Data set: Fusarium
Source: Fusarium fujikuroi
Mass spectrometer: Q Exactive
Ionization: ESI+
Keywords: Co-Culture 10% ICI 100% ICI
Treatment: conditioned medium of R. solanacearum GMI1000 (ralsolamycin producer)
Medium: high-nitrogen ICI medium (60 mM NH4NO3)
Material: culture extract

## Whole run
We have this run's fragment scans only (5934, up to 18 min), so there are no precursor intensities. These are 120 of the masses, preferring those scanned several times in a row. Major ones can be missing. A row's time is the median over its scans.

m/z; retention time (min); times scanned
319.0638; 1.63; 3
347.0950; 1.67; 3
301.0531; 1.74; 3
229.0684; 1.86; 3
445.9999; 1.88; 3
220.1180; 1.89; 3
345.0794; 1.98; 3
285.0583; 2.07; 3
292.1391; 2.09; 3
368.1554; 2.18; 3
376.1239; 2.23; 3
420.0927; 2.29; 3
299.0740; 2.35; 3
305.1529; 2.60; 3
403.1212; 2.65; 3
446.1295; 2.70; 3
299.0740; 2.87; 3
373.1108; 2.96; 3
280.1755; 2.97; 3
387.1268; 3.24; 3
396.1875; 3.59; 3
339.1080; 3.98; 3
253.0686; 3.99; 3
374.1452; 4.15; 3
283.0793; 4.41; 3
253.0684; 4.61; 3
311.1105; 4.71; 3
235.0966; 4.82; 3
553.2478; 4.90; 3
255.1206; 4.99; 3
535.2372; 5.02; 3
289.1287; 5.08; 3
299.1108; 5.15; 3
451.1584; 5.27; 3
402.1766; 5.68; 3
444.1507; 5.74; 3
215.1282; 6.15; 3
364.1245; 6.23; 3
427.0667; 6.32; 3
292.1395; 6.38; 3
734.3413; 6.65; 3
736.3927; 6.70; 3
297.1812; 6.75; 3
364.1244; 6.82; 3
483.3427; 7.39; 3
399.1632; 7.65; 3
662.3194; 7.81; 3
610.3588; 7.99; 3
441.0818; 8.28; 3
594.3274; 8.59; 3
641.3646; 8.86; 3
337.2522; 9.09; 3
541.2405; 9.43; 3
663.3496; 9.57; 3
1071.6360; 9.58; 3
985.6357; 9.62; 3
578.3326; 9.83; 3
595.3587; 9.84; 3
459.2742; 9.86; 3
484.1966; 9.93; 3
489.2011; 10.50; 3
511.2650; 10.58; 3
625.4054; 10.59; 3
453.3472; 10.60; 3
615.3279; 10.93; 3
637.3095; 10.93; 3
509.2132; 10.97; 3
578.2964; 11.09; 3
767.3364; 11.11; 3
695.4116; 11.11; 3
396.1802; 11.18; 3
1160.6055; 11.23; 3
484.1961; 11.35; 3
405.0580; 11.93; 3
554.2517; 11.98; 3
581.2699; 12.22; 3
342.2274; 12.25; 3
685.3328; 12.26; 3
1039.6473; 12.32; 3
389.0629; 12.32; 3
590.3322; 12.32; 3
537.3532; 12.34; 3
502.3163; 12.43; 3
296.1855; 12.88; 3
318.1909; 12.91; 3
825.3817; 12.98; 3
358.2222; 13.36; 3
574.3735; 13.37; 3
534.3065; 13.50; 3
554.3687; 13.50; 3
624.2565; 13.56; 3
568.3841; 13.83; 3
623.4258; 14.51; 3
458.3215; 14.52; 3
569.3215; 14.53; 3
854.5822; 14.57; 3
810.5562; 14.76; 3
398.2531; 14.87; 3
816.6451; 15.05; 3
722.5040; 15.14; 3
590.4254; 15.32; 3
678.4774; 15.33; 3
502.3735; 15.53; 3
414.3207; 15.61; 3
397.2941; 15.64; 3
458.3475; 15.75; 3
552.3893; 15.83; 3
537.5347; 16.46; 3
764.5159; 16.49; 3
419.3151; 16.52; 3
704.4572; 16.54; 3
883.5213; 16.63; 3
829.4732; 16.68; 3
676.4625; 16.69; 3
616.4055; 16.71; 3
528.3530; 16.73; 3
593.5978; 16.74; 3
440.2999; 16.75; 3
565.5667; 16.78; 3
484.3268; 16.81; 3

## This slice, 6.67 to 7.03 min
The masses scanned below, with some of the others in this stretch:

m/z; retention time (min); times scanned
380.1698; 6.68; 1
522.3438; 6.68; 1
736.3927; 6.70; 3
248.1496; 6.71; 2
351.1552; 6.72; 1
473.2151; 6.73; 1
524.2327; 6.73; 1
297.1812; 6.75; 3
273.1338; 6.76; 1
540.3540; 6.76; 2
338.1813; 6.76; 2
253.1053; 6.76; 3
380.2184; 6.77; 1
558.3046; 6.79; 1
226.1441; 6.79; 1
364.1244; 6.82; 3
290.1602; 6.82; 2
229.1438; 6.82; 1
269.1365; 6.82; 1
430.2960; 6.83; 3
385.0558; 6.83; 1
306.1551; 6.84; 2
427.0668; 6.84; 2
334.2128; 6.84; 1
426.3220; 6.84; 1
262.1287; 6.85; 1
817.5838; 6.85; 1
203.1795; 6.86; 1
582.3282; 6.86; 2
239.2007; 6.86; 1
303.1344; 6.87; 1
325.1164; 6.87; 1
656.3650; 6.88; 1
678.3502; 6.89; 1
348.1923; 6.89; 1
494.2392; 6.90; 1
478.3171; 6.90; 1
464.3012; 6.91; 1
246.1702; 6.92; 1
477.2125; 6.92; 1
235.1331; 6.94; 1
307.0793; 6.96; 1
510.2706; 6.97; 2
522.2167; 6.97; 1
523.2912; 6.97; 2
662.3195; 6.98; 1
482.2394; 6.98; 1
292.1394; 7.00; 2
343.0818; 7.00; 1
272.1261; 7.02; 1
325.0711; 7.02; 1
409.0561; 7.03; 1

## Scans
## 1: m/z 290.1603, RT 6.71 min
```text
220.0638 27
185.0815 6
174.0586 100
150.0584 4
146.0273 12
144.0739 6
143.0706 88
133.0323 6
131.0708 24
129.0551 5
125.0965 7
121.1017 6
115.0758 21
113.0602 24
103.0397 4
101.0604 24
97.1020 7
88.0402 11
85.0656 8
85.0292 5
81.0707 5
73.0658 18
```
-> C13H24NO6+; most likely C13H20O6 as [M+NH4]+. No structure assigned. Estimated probability 0.75.
Annotated peaks: 185.0815 = C9H13O4+; 131.0708 = C6H11O3+; 129.0551 = C6H9O3+; 125.0965 = C8H13O+; 121.1017 = C9H13+; 115.0758 = C6H11O2+; 113.0602 = C6H9O2+; 103.0397 = C4H7O3+; 101.0604 = C5H9O2+; 97.1020 = C7H13+; 85.0656 = C5H9O+; 85.0292 = C4H5O2+; 81.0707 = C6H9+; 73.0658 = C4H9O+

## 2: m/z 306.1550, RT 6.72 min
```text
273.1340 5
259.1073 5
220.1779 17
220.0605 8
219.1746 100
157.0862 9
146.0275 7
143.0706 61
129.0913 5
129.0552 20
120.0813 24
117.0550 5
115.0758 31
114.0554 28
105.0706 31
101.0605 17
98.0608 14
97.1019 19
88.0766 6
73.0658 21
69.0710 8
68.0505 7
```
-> Low-mass fragments fit 157.0862 C8H13O3+, 129.0913 C7H13O2+, 129.0552 C6H9O3+, 117.0550 C5H9O3+, 115.0758 C6H11O2+, 114.0554 C5H8NO2+, 105.0706 C8H9+, 101.0605 C5H9O2+, 98.0608 C5H8NO+, 97.1019 C7H13+, 88.0766 C4H10NO+. No confident formula. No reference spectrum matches.

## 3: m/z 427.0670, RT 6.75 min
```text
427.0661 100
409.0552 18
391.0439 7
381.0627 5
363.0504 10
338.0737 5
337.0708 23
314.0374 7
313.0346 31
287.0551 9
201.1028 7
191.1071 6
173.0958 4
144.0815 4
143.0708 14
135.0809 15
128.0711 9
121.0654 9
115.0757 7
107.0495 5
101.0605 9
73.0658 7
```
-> Precursor loses CH2O2 to 381.0627. Low-mass fragments fit 144.0815 C10H10N+, 135.0809 C9H11O+, 128.0711 C6H10NO2+, 121.0654 C8H9O+, 115.0757 C6H11O2+, 107.0495 C7H7O+, 101.0605 C5H9O2+. No confident formula. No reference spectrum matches.

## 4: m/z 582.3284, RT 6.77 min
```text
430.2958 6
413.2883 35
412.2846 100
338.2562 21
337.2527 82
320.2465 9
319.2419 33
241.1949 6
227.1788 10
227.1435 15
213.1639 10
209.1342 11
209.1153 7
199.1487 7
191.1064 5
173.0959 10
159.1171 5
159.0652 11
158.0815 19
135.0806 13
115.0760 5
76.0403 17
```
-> Low-mass fragments fit 159.1171 C12H15+, 158.0815 C7H12NO3+, 135.0806 C9H11O+. No confident formula. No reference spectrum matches.

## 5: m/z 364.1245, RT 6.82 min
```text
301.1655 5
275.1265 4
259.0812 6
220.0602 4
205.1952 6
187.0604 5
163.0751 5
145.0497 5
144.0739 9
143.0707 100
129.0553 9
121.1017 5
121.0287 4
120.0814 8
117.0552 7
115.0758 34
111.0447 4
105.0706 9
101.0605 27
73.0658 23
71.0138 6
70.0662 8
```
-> Low-mass fragments fit 129.0553 C6H9O3+, 121.1017 C9H13+, 120.0814 C8H10N+, 117.0552 C5H9O3+, 115.0758 C6H11O2+, 105.0706 C8H9+, 101.0605 C5H9O2+. Ranked ion formulas (unconfirmed): C14H22NO10+ 0.20. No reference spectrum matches.

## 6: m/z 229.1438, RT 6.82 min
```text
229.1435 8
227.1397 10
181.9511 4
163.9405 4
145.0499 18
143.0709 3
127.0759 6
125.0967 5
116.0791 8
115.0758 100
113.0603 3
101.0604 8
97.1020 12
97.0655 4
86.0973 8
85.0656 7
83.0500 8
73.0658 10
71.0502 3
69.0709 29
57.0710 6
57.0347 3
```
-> Ion formula probably C12H21O4+. This spectrum alone may not be enough to confirm it. Estimated probability 0.68.
Annotated peaks: 145.0499 = C6H9O4+ (C6H12 lost); 127.0759 = C7H11O2+; 125.0967 = C8H13O+; 115.0758 = C6H11O2+; 101.0604 = C5H9O2+; 97.1020 = C7H13+; 85.0656 = C5H9O+; 83.0500 = C5H7O+; 73.0658 = C4H9O+; 69.0709 = C5H9+; 57.0710 = C4H9+

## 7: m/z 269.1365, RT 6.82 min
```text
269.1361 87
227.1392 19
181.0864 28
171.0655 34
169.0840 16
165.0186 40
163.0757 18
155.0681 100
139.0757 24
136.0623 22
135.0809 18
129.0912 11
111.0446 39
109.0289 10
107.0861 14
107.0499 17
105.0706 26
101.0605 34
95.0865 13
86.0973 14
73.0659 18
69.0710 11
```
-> Low-mass fragments fit 136.0623 C5H6N5+, 129.0912 C7H13O2+, 107.0861 C8H11+, 105.0706 C8H9+, 101.0605 C5H9O2+, 95.0865 C7H11+, 86.0973 C5H12N+. Often a marker: 136.0623 (protonated adenine); isomers are possible. No confident formula. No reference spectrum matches.

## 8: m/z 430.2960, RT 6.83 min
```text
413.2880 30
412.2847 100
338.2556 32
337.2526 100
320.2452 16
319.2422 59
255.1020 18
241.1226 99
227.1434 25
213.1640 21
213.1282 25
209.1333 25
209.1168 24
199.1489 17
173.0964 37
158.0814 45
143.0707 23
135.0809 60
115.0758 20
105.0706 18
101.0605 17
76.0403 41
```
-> [M+H-2H2O]+ of C26H43NO6; a weak lead is glycocholic acid, CC(CCC(=O)NCC(=O)O)C1CCC2C3C(O)CC4CC(O)CCC4(C)C3CC(O)C12C or something close to it. Estimated probability 0.69.
Candidates for C26H43NO6 [M+H-2H2O]+, with the chance of each: 0.13 glycocholic acid, CC(CCC(=O)NCC(=O)O)C1CCC2C3C(O)CC4CC(O)CCC4(C)C3CC(O)C12C; 0.04 CC(CCC(=O)NCC(=O)O)C1CCC2C3(O)CCC4CC(O)CCC4(C)C3CC(O)C12C; 0.83 other
Annotated peaks: 412.2847 = C26H38NO3+ (H2O lost); 337.2526 = C24H33O+ (C2H7NO3 lost); 319.2422 = C24H31+; 241.1226 = C16H17O2+; 227.1434 = C16H19O+; 213.1640 = C16H21+; 213.1282 = C15H17O+; 209.1333 = C16H17+; 199.1489 = C15H19+; 173.0964 = C12H13O+; 158.0814 = C7H12NO3+; 135.0809 = C9H11O+; 115.0758 = C6H11O2+; 105.0706 = C8H9+; 101.0605 = C5H9O2+; 76.0403 = C2H6NO2+

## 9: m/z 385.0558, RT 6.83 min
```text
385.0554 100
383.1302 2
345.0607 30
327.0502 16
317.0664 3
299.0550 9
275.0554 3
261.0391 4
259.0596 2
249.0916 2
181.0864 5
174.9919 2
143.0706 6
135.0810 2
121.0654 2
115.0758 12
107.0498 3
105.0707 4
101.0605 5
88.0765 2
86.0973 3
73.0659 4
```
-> Ranked ion formulas (unconfirmed): C19H13O9+ 0.86. Under C19H13O9+: fragments: 327.0502 C17H11O7+, 299.0550 C16H11O6+, 261.0391 C13H9O6+, 107.0498 C7H7O+. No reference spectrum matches.

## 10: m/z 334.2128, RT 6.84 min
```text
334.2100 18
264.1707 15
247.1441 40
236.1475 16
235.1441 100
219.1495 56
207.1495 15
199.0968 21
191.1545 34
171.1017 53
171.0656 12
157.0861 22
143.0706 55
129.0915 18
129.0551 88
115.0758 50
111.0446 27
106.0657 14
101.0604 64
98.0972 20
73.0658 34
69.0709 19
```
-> Low-mass fragments fit 129.0915 C7H13O2+, 129.0551 C6H9O3+, 115.0758 C6H11O2+, 111.0446 C6H7O2+, 106.0657 C7H8N+, 101.0604 C5H9O2+, 98.0972 C6H12N+. Ranked ion formulas (unconfirmed): C18H28N3O3+ 0.21. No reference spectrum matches.

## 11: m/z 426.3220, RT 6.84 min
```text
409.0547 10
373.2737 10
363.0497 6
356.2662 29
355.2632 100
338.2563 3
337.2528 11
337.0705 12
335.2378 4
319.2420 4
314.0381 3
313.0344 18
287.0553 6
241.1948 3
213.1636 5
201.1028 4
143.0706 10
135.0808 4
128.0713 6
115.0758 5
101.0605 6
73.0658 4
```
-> C24H44NO5+; most likely C24H40O5 as [M+NH4]+. No structure assigned. Estimated probability 0.91. Class: Steroids and steroid derivatives.
Candidates for C24H40O5 [M+NH4]+, with the chance of each: 0.25 Muricholic acid, CC(CCC(=O)O)C1CCC2C3C(O)C(O)C4CC(O)CCC4(C)C3CCC12C; 0.14 cholic acid, CC(CCC(=O)O)C1CCC2C3C(O)CC4CC(O)CCC4(C)C3CC(O)C12C; 0.04 CC(CCC(=O)O)C1CC(O)C2C3CCC4CC(O)CCC4(C)C3C(O)CC12C; 0.57 other
Annotated peaks: 373.2737 = C24H37O3+ (2 H2O + NH3 lost); 355.2632 = C24H35O2+; 337.2528 = C24H33O+; 213.1636 = C16H21+; 135.0808 = C9H11O+; 115.0758 = C6H11O2+; 101.0605 = C5H9O2+; 73.0658 = C4H9O+

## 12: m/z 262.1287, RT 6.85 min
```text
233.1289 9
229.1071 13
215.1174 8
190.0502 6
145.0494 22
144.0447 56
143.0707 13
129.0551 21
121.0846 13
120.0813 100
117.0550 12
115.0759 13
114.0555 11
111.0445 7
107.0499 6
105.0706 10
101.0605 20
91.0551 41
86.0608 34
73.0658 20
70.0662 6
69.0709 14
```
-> Ion formula probably C11H20NO6+. This scan alone may not settle the call. Estimated probability 0.65.
Annotated peaks: 129.0551 = C6H9O3+; 117.0550 = C5H9O3+; 115.0759 = C6H11O2+; 111.0445 = C6H7O2+; 107.0499 = C7H7O+; 105.0706 = C8H9+; 101.0605 = C5H9O2+; 91.0551 = C7H7+; 73.0658 = C4H9O+; 69.0709 = C5H9+

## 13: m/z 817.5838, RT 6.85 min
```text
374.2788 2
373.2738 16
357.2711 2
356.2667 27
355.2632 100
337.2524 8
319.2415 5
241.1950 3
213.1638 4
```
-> Comes out with scan 11, and together they fit one molecule, C24H40O5, as [M+NH4]+ there and [2M+H]+ here. That would make the ion C48H81O10+.
Annotated peaks: 373.2738 = C24H37O3+; 355.2632 = C24H35O2+; 337.2524 = C24H33O+

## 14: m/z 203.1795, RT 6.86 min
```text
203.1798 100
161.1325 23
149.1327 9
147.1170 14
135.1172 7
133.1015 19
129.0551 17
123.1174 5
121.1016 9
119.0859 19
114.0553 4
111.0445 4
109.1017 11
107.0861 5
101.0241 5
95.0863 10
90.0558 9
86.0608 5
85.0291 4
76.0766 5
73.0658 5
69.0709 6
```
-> Precursor loses C3H6 to 161.1325, C4H8 to 147.1170, C5H8 to 135.1172. Low-mass fragments fit 161.1325 C12H17+, 149.1327 C11H17+, 147.1170 C11H15+, 135.1172 C10H15+, 133.1015 C10H13+, 123.1174 C9H15+, 121.1016 C9H13+, 119.0859 C9H11+, 109.1017 C8H13+, 107.0861 C8H11+, 95.0863 C7H11+. No confident formula. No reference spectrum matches.

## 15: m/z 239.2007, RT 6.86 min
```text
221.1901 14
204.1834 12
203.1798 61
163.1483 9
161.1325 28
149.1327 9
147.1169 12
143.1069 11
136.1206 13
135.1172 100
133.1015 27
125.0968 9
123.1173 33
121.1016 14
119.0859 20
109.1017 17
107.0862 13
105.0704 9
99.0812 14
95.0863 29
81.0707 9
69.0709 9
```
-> C15H27O2+; most likely C15H26O2 as [M+H]+. No structure assigned. Estimated probability 0.74.
Candidates for C15H26O2 [M+H]+, with the chance of each: 0.22 Bisabolol oxide A, CC1=CCC(C2(C)CCC(O)C(C)(C)O2)CC1; 0.07 Bisabolol oxide B, CC1=CCC(C2(C)CCC(C(C)(C)O)O2)CC1; 0.05 Armillariol A, CC1=CCC(C(C)=CCC(O)C(C)(C)O)CC1; 0.66 other
Annotated peaks: 221.1901 = C15H25O+ (H2O lost); 203.1798 = C15H23+ (2 H2O lost); 163.1483 = C12H19+ (C3H8O2 lost); 161.1325 = C12H17+; 149.1327 = C11H17+ (C4H10O2 lost); 143.1069 = C8H15O2+ (C7H12 lost); 135.1172 = C10H15+; 125.0968 = C8H13O+; 123.1173 = C9H15+; 121.1016 = C9H13+; 119.0859 = C9H11+; 109.1017 = C8H13+; 107.0862 = C8H11+; 105.0704 = C8H9+; 99.0812 = C6H11O+; 95.0863 = C7H11+; 81.0707 = C6H9+; 69.0709 = C5H9+

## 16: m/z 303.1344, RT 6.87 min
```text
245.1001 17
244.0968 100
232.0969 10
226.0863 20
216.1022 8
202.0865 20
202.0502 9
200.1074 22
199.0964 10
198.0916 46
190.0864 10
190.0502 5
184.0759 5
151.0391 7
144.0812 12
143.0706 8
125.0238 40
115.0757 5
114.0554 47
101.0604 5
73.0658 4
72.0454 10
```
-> Ion formula probably C16H19N2O4+. Estimated probability 0.61.
Annotated peaks: 244.0968 = C14H14NO3+ (C2H5NO lost); 232.0969 = C13H14NO3+ (C3H5NO lost); 226.0863 = C14H12NO2+ (C2H7NO2 lost); 216.1022 = C13H14NO2+ (C3H5NO2 lost); 202.0865 = C12H12NO2+; 202.0502 = C11H8NO3+; 200.1074 = C13H14NO+; 198.0916 = C13H12NO+; 190.0864 = C11H12NO2+; 190.0502 = C10H8NO3+; 184.0759 = C12H10NO+; 151.0391 = C8H7O3+; 144.0812 = C10H10N+; 125.0238 = C6H5O3+; 115.0757 = C6H11O2+; 114.0554 = C5H8NO2+; 101.0604 = C5H9O2+; 73.0658 = C4H9O+; 72.0454 = C3H6NO+

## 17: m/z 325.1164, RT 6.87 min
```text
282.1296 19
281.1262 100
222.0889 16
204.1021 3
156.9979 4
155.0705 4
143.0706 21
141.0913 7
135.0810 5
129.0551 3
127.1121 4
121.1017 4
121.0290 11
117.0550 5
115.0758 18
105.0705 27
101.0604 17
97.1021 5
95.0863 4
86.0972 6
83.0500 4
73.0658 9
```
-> Low-mass fragments fit 141.0913 C8H13O2+, 135.0810 C9H11O+, 117.0550 C5H9O3+, 115.0758 C6H11O2+, 105.0705 C8H9+, 101.0604 C5H9O2+, 86.0972 C5H12N+. No confident formula. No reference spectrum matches.

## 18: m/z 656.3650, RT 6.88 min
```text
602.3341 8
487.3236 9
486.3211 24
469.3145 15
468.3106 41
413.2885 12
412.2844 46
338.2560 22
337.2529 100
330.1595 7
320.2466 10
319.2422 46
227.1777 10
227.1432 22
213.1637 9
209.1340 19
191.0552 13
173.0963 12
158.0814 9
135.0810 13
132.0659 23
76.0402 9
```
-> Low-mass fragments fit 158.0814 C7H12NO3+, 135.0810 C9H11O+, 132.0659 C5H10NO3+, 76.0402 C2H6NO2+. No confident formula. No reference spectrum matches.

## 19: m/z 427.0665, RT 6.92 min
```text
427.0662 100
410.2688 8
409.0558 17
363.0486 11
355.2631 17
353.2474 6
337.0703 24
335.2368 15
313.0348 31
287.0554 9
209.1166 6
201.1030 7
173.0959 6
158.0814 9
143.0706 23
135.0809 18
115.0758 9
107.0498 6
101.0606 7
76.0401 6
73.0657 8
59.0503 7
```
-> Low-mass fragments fit 135.0809 C9H11O+, 115.0758 C6H11O2+, 107.0498 C7H7O+, 101.0606 C5H9O2+, 76.0401 C2H6NO2+, 73.0657 C4H9O+. No confident formula. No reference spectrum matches.

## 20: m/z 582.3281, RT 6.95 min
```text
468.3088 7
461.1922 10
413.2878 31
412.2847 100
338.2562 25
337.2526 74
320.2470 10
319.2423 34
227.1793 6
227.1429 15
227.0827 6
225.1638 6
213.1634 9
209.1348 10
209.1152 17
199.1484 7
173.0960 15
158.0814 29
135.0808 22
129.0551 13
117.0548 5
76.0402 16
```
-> Low-mass fragments fit 135.0808 C9H11O+, 129.0551 C6H9O3+, 117.0548 C5H9O3+, 76.0402 C2H6NO2+. No confident formula. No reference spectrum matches.

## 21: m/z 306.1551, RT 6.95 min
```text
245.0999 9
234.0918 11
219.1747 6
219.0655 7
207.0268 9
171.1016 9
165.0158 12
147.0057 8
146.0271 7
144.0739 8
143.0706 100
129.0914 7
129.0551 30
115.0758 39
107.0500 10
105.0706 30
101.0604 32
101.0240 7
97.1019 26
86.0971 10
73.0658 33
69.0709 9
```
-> Ion formula probably C13H24NO7+. Estimated probability 0.67.
Annotated peaks: 171.1016 = C9H15O3+; 129.0914 = C7H13O2+; 129.0551 = C6H9O3+; 115.0758 = C6H11O2+; 107.0500 = C7H7O+; 105.0706 = C8H9+; 101.0604 = C5H9O2+; 101.0240 = C4H5O3+; 97.1019 = C7H13+; 73.0658 = C4H9O+; 69.0709 = C5H9+

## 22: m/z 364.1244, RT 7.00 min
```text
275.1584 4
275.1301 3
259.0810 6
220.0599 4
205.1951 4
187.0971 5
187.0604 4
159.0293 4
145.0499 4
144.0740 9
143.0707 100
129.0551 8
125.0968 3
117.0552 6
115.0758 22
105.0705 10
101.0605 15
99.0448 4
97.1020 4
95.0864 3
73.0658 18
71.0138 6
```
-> Low-mass fragments fit 129.0551 C6H9O3+, 117.0552 C5H9O3+, 115.0758 C6H11O2+, 105.0705 C8H9+, 101.0605 C5H9O2+. Ranked ion formulas (unconfirmed): C14H22NO10+ 0.29. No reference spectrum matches.

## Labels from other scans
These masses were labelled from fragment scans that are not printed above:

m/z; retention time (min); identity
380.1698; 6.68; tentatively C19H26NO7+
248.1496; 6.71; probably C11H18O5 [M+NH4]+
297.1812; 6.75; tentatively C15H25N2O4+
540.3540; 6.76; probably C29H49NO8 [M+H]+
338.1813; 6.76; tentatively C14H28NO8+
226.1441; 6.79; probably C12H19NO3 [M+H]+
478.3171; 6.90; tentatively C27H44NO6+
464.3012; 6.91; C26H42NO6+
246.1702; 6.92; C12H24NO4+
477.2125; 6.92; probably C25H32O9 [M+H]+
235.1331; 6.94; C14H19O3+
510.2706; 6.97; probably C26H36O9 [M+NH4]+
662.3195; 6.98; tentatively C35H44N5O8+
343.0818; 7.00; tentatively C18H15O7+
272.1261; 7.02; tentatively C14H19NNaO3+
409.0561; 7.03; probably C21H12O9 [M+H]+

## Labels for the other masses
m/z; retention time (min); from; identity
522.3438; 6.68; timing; probably [M+H-H2O]+ of the molecule that gives 540.3540 (C29H49NO8)
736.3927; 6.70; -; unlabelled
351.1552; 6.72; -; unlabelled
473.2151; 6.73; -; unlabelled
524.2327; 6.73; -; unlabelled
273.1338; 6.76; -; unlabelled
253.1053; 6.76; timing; probably [M+Na]+ of the molecule that gives 248.1496 (C11H18O5)
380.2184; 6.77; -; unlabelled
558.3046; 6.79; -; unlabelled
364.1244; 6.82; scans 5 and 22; unlabelled
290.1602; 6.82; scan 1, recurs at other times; probably C13H20O6 [M+NH4]+ (perhaps background, or a peak's tail)
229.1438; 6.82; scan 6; tentatively C12H21O4+
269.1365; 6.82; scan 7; unlabelled
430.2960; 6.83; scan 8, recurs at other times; tentatively glycocholic acid or an isomer, C26H43NO6 [M+H-2H2O]+ (perhaps background, or a peak's tail)
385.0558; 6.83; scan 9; unlabelled
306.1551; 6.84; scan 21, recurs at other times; tentatively C13H24NO7+ (perhaps background, or a peak's tail)
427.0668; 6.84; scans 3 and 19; unlabelled
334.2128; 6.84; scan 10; unlabelled
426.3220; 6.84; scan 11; probably C24H40O5 [M+NH4]+
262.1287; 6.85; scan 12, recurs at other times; tentatively C11H20NO6+ (perhaps background, or a peak's tail)
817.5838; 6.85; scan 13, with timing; probably [2M+H]+ of the molecule that gives 426.3220 (C24H40O5)
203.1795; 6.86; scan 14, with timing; probably [M+H-2H2O]+ of the molecule that gives 239.2007 (C15H26O2)
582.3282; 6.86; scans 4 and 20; unlabelled
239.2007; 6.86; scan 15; probably C15H26O2 [M+H]+
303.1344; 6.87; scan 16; tentatively C16H19N2O4+
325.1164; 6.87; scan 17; unlabelled
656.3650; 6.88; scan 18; unlabelled
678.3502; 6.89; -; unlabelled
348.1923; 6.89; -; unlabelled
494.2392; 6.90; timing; probably [M+NH4]+ of the molecule that gives 477.2125 (C25H32O9)
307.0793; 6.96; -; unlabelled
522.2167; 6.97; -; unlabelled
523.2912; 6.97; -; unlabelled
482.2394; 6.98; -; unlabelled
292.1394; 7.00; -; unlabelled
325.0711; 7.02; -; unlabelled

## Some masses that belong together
- At 6.71 min, 2 masses probably come from one molecule, C11H18O5: 248.1496 [M+NH4]+ and 253.1053 [M+Na]+.
- At 6.76 min, 2 masses probably come from one molecule, C29H49NO8: 540.3540 [M+H]+ and 522.3438 [M+H-H2O]+.
- At 6.84 min, 2 masses probably come from one molecule, C24H40O5: 426.3220 [M+NH4]+ and 817.5838 [2M+H]+.
- At 6.86 min, 2 masses probably come from one molecule, C15H26O2: 239.2007 [M+H]+ and 203.1795 [M+H-2H2O]+.
- At 6.92 min, 2 masses probably come from one molecule, C25H32O9: 477.2125 [M+H]+ and 494.2392 [M+NH4]+.